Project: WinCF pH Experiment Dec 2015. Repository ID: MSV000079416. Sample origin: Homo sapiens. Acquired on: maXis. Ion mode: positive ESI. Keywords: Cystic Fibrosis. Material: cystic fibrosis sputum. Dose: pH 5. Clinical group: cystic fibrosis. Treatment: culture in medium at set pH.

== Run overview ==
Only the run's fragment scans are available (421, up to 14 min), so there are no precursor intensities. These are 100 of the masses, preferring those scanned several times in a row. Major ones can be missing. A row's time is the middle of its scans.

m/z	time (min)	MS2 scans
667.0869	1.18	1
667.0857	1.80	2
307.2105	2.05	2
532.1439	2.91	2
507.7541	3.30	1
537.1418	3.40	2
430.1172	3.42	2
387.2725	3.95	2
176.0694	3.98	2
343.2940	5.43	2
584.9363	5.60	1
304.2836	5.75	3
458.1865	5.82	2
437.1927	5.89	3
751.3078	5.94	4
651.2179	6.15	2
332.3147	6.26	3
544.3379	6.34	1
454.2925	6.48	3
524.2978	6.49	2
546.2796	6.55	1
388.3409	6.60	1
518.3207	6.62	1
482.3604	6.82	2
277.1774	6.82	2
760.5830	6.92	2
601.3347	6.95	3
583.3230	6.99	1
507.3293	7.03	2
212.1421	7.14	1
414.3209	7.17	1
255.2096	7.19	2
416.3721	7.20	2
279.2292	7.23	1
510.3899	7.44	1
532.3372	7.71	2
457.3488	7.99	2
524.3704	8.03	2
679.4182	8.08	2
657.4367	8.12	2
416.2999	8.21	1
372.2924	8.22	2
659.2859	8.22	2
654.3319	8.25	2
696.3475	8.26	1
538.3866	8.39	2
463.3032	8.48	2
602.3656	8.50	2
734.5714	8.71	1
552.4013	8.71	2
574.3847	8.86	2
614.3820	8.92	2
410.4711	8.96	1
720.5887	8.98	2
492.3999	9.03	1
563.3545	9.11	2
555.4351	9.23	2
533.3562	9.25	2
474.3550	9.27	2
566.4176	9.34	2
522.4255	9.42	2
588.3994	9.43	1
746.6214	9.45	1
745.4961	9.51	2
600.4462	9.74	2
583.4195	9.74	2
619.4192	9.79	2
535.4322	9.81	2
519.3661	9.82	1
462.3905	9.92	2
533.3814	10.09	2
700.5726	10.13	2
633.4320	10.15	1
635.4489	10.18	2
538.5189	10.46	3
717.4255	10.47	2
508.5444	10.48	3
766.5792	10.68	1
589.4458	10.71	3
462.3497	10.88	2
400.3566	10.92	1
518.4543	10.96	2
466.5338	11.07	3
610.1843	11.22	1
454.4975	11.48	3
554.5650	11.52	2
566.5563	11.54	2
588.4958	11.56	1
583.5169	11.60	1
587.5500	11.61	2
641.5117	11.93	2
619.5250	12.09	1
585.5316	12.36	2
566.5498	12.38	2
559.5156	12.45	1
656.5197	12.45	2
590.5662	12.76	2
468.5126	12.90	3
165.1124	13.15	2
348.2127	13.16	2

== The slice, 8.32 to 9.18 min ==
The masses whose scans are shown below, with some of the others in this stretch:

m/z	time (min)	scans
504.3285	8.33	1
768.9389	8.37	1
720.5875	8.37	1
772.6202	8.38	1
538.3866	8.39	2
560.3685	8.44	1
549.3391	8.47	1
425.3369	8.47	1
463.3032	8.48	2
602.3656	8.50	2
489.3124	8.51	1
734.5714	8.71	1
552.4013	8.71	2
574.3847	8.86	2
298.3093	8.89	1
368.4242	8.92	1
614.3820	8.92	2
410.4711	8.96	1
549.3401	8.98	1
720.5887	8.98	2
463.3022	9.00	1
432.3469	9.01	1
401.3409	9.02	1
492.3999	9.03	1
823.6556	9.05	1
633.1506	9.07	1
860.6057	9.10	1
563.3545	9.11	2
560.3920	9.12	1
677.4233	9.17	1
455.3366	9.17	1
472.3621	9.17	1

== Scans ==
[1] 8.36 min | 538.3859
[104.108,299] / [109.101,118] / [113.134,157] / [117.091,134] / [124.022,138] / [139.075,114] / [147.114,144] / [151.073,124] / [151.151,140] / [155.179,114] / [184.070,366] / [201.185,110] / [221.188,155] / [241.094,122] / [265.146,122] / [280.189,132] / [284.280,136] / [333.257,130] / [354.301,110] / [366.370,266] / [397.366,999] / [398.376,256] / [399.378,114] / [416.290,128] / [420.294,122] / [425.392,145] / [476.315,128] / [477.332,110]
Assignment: Best ion formula, uncertain: C27H57NO7P+. This scan alone may not settle the call.

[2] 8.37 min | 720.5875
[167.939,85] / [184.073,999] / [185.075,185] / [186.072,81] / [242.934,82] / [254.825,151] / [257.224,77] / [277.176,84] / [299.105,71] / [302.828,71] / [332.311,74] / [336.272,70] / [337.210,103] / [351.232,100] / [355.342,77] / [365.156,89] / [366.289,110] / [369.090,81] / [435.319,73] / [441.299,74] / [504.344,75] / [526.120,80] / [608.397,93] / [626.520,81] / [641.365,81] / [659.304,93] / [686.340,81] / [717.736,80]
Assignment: Lipid: PC O-32:0 (C40H82NO7P, [M+H]+).
Peaks: 184.073 C5H15NO4P+; 257.224 C19H29+

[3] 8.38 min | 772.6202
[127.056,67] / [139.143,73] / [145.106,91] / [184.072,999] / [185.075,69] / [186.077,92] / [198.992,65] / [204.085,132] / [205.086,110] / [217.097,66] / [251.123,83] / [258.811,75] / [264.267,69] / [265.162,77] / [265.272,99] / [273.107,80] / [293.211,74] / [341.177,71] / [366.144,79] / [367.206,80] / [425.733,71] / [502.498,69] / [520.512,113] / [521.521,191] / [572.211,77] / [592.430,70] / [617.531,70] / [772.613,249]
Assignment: Level 3: PC O-36:2 | C44H86NO7P | [M+H]+.
Peaks: 184.072 C5H15NO4P+; 205.086 C12H13O3+; 217.097 C10H18O3P+; 264.267 C18H34N+; 293.211 C18H29O3+; 502.498 C34H64NO+; 592.430 C31H63NO7P+ loss of C13H24; 772.613 C44H87NO7P+ precursor

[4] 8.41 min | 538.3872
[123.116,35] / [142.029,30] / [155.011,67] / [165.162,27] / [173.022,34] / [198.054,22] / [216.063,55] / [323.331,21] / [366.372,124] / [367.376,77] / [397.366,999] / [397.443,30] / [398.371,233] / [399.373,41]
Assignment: A weak lead: LPE 22:0, C27H56NO7P, [M+H]+.
Peaks: 155.011 C3H8O5P+; 216.063 C5H15NO6P+; 366.372 C24H48NO+ loss of C3H9O6P; 397.366 C25H49O3+ loss of C2H8NO4P

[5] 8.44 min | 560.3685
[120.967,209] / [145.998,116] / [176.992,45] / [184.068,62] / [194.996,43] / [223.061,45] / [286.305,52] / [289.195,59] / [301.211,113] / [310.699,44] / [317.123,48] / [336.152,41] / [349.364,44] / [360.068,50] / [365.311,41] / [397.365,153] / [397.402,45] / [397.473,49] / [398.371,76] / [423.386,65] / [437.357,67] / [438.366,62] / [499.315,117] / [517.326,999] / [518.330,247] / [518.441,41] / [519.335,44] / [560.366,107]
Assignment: Appears at about the same time as scan 4, and the two masses fit one molecule, C27H56NO7P, as [M+H]+ there and [M+Na]+ here. A weak lead: LPE 22:0, C27H56NO7P, [M+Na]+. This ion alone may not settle the call.
Peaks: 145.998 C2H6NNaO3P+; 176.992 C3H7NaO5P+; 289.195 C22H25+; 336.152 C12H28NNaO6P+; 397.365 C25H49O3+ loss of C2H7NNaO4P; 397.402 C26H53O2+ loss of CH3NNaO5P; 437.357 C25H50NaO4+ loss of C2H6NO3P; 499.315 C25H49NaO6P+ loss of C2H7NO; 517.326 C25H51NaO7P+ loss of C2H5N; 560.366 C27H56NNaO7P+ precursor

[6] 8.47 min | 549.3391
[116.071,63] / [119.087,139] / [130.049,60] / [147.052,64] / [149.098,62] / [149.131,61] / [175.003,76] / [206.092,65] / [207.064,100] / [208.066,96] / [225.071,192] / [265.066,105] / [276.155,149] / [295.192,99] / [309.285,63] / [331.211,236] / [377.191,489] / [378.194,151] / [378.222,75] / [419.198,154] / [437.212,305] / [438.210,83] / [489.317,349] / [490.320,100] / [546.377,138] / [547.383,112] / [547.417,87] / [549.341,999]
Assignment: Neutral losses: C2H4O2 to 489.317. Small ions: 130.049 C5H8NO3+. Formula: undetermined. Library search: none.

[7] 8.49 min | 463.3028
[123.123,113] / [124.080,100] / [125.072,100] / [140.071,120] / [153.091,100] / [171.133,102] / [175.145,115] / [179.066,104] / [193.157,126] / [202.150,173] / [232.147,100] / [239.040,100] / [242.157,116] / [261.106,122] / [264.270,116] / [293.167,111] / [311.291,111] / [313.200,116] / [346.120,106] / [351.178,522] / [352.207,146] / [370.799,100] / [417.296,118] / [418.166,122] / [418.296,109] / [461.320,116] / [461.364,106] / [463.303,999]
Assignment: Neutral losses: CH2O2 to 417.296. Small ions: 140.071 C7H10NO2+, 125.072 C6H9N2O+. Formula: undetermined. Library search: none.

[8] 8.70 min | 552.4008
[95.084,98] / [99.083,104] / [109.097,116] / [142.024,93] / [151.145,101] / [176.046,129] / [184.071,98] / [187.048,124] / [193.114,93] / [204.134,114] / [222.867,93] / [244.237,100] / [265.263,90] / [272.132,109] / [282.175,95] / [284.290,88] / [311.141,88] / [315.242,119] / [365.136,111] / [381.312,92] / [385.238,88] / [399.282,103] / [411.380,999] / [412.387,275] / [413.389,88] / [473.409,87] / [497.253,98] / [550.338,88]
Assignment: Best ion formula, uncertain: C28H59NO7P+. Likely class: Glycerophospholipids.
Peaks: 176.046 C6H11NO3P+; 184.071 C5H15NO4P+; 381.312 C20H46O4P+ loss of C8H13NO3; 411.380 C26H51O3+ loss of C2H8NO4P

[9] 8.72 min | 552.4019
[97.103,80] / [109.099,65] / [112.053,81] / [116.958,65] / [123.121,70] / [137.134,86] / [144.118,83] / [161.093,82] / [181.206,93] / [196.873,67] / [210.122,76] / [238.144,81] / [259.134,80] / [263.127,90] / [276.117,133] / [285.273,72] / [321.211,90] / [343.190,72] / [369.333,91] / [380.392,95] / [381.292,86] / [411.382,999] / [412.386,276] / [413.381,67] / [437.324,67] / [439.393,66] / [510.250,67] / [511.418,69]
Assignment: Level 3: LPE 23:0 | C28H58NO7P | [M+H]+.
Peaks: 238.144 C13H20NO3+; 263.127 C15H19O4+; 369.333 C23H45O3+ loss of C5H14NO4P; 411.382 C26H51O3+ loss of C2H8NO4P

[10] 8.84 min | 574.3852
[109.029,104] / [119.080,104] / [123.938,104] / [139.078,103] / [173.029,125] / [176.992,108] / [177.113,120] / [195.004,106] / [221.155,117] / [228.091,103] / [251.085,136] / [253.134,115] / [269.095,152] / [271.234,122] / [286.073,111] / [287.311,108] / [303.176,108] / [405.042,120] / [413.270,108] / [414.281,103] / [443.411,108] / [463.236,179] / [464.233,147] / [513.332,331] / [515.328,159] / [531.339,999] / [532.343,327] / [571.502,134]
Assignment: Small ions: 119.080 C4H11N2O2+, 109.029 C6H5O2+. Formula: undetermined. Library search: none.

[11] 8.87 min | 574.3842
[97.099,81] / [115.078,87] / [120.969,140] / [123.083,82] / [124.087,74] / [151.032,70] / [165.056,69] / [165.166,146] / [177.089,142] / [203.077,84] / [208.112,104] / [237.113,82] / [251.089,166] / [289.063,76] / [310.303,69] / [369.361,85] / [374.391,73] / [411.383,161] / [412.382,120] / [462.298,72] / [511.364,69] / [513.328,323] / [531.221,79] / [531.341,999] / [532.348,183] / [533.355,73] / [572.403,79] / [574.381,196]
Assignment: A weak lead: PE 25:1, C30H58NO8P, [M+H-H2O]+.
Peaks: 120.969 C2H2O4P+; 177.089 C11H13O2+; 208.112 C15H14N+; 411.383 C26H51O3+ loss of C4H6NO4P; 462.298 C23H45NO6P+ loss of C7H12O; 513.328 C28H50O6P+ loss of C2H7NO; 531.341 C28H52O7P+ loss of C2H5N; 533.355 C28H54O7P+ loss of C2H3N; 574.381 C30H57NO7P+ precursor

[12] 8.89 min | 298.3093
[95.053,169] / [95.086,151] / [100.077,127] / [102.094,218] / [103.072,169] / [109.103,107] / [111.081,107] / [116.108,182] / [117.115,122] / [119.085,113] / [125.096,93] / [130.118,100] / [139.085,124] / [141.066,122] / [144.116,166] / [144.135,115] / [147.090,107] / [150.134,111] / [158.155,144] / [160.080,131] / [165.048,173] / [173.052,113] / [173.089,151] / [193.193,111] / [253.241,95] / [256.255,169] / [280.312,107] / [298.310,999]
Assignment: Best ion formula, uncertain: C19H40NO+. Much of the strong signal is not assigned to this ion.

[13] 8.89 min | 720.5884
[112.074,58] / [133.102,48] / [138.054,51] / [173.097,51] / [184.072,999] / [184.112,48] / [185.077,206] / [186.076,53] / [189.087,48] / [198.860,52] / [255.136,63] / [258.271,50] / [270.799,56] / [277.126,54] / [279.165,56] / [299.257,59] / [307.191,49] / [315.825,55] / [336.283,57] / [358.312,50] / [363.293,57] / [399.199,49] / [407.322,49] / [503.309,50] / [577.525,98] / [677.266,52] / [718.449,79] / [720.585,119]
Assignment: ether phosphatidylcholine; PC O-32:0; C40H82NO7P; [M+H]+. Only the total of carbons and double bonds is known.
Peaks: 138.054 C7H8NO2+; 173.097 C12H13O+; 184.072 C5H15NO4P+; 184.112 C13H14N+; 299.257 C18H35O3+; 307.191 C18H27O4+; 720.585 C40H83NO7P+ precursor

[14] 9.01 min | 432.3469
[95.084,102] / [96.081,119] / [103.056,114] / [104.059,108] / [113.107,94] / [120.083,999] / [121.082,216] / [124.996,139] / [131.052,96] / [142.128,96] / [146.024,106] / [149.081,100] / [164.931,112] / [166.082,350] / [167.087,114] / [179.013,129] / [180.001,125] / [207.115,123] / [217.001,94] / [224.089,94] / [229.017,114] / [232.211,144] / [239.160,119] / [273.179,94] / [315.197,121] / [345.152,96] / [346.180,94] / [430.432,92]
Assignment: Best ion formula, uncertain: C27H46NO3+. Much of the strong signal is not assigned to this ion.

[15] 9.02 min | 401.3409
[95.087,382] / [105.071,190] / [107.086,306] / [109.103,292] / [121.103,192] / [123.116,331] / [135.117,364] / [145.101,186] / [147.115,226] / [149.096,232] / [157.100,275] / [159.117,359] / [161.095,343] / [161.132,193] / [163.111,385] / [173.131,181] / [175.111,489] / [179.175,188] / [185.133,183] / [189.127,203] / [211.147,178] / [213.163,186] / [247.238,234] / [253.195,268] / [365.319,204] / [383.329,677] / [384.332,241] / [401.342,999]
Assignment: Likely formula C27H44O2 ([M+H]+, ion C27H45O2+). Likely class: Steroids and steroid derivatives.
Peaks: 107.086 C8H11+; 123.116 C9H15+; 135.117 C10H15+; 145.101 C11H13+; 147.115 C11H15+; 149.096 C10H13O+; 157.100 C12H13+; 159.117 C12H15+; 161.095 C11H13O+; 161.132 C12H17+; 163.111 C11H15O+; 173.131 C13H17+; 175.111 C12H15O+; 185.133 C14H17+; 189.127 C13H17O+; 211.147 C16H19+; 213.163 C16H21+ loss of C11H24O2; 365.319 C27H41+ loss of 2 H2O; 383.329 C27H43O+ loss of H2O; 401.342 C27H45O2+ precursor

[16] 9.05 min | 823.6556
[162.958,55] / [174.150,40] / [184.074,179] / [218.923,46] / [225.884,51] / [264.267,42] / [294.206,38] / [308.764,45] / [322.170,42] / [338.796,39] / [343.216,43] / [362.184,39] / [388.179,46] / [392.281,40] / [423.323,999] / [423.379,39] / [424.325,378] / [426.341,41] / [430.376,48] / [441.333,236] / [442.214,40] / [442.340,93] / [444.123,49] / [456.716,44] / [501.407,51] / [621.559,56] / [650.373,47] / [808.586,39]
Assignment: Elutes with scan 15, and the two masses fit one molecule, C27H44O2, as [M+H]+ there and [2M+Na]+ here. The ion is then C54H88NaO4+.

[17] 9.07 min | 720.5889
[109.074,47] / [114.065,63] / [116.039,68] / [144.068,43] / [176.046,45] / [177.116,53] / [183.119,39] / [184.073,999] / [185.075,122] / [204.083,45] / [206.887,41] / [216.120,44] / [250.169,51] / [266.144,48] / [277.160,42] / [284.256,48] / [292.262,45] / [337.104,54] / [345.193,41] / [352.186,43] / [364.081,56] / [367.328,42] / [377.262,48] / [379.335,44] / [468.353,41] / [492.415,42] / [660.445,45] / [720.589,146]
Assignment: [M+H]+ of PC O-32:0, C40H82NO7P (rule-based lipid annotation). Sum composition; the individual chains are not resolved.
Peaks: 176.046 C6H11NO3P+; 184.073 C5H15NO4P+; 284.256 C17H34NO2+; 292.262 C19H34NO+; 352.186 C15H31NO6P+; 492.415 C27H59NO4P+; 720.589 C40H83NO7P+ precursor

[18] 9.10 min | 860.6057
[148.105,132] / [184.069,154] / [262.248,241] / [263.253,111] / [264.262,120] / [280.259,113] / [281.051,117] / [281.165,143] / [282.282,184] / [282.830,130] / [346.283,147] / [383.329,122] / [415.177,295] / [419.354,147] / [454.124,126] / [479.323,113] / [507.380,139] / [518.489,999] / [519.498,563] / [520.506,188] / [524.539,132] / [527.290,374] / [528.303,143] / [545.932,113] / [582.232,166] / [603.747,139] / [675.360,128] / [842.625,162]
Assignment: Probably Hex2Cer 34:2;O2, C46H85NO13, as [M+H]+.
Peaks: 346.283 C23H38O2+•; 383.329 C27H43O+; 415.177 C16H31O12+; 419.354 C30H45N+•; 518.489 C34H64NO2+; 520.506 C34H66NO2+; 524.539 C34H70NO2+

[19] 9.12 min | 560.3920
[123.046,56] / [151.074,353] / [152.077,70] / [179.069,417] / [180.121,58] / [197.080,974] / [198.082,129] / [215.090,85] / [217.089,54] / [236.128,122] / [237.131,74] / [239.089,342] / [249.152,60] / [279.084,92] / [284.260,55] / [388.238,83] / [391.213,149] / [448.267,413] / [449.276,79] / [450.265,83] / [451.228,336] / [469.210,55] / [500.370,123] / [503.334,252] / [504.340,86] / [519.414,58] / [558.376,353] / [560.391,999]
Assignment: Best ion formula, uncertain: C31H55NNaO6+.
Peaks: 151.074 C9H11O2+; 179.069 C10H11O3+; 197.080 C10H13O4+; 236.128 C13H18NO3+; 237.131 C10H21O6+; 448.267 C23H39NNaO6+ loss of C8H16; 503.334 C28H48NaO6+ loss of C3H7N; 560.391 C31H55NNaO6+ precursor

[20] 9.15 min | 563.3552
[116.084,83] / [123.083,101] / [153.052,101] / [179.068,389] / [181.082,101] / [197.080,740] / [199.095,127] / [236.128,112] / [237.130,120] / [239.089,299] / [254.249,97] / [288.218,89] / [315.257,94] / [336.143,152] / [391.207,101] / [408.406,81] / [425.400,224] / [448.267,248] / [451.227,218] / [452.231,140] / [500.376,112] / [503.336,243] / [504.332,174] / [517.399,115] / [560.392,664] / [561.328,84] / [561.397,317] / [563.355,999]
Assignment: Neutral losses: C2H4O2 to 503.336. Formula: undetermined. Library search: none.

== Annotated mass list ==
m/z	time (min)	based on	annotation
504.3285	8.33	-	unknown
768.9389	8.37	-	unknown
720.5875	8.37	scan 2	PC O-32:0, C40H82NO7P [M+H]+
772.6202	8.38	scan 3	PC O-36:2, C44H86NO7P [M+H]+
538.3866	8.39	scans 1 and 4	tentatively LPE 22:0, C27H56NO7P [M+H]+
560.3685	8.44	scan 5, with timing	probably [M+Na]+ of the molecule that gives 538.3866 (tentatively LPE 22:0)
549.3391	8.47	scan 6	unknown
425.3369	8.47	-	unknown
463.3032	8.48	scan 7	unknown
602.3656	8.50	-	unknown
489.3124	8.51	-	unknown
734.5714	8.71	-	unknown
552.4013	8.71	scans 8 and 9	LPE 23:0, C28H58NO7P [M+H]+
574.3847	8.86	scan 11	tentatively PE 25:1, C30H58NO8P [M+H-H2O]+
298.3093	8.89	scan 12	tentatively C19H40NO+ (the spectrum may be mixed)
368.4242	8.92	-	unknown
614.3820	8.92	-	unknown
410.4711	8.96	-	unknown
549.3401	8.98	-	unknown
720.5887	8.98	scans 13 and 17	PC O-32:0, C40H82NO7P [M+H]+
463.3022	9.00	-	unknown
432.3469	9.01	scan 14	tentatively C27H46NO3+ (the spectrum may be mixed)
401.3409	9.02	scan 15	probably C27H44O2 [M+H]+
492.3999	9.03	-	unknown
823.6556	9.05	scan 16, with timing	probably [2M+Na]+ of the molecule that gives 401.3409 (C27H44O2)
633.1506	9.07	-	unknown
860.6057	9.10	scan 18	likely Hex2Cer 34:2;O2, C46H85NO13 [M+H]+
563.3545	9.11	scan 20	unknown
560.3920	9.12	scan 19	tentatively C31H55NNaO6+
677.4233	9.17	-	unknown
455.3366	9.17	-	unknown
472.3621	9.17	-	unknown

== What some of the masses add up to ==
- At 8.39 min, 2 masses probably come from one molecule, tentatively LPE 22:0 (C27H56NO7P): 538.3866 [M+H]+ and 560.3685 [M+Na]+.
- At 9.02 min, 2 masses probably come from one molecule, C27H44O2: 401.3409 [M+H]+ and 823.6556 [2M+Na]+.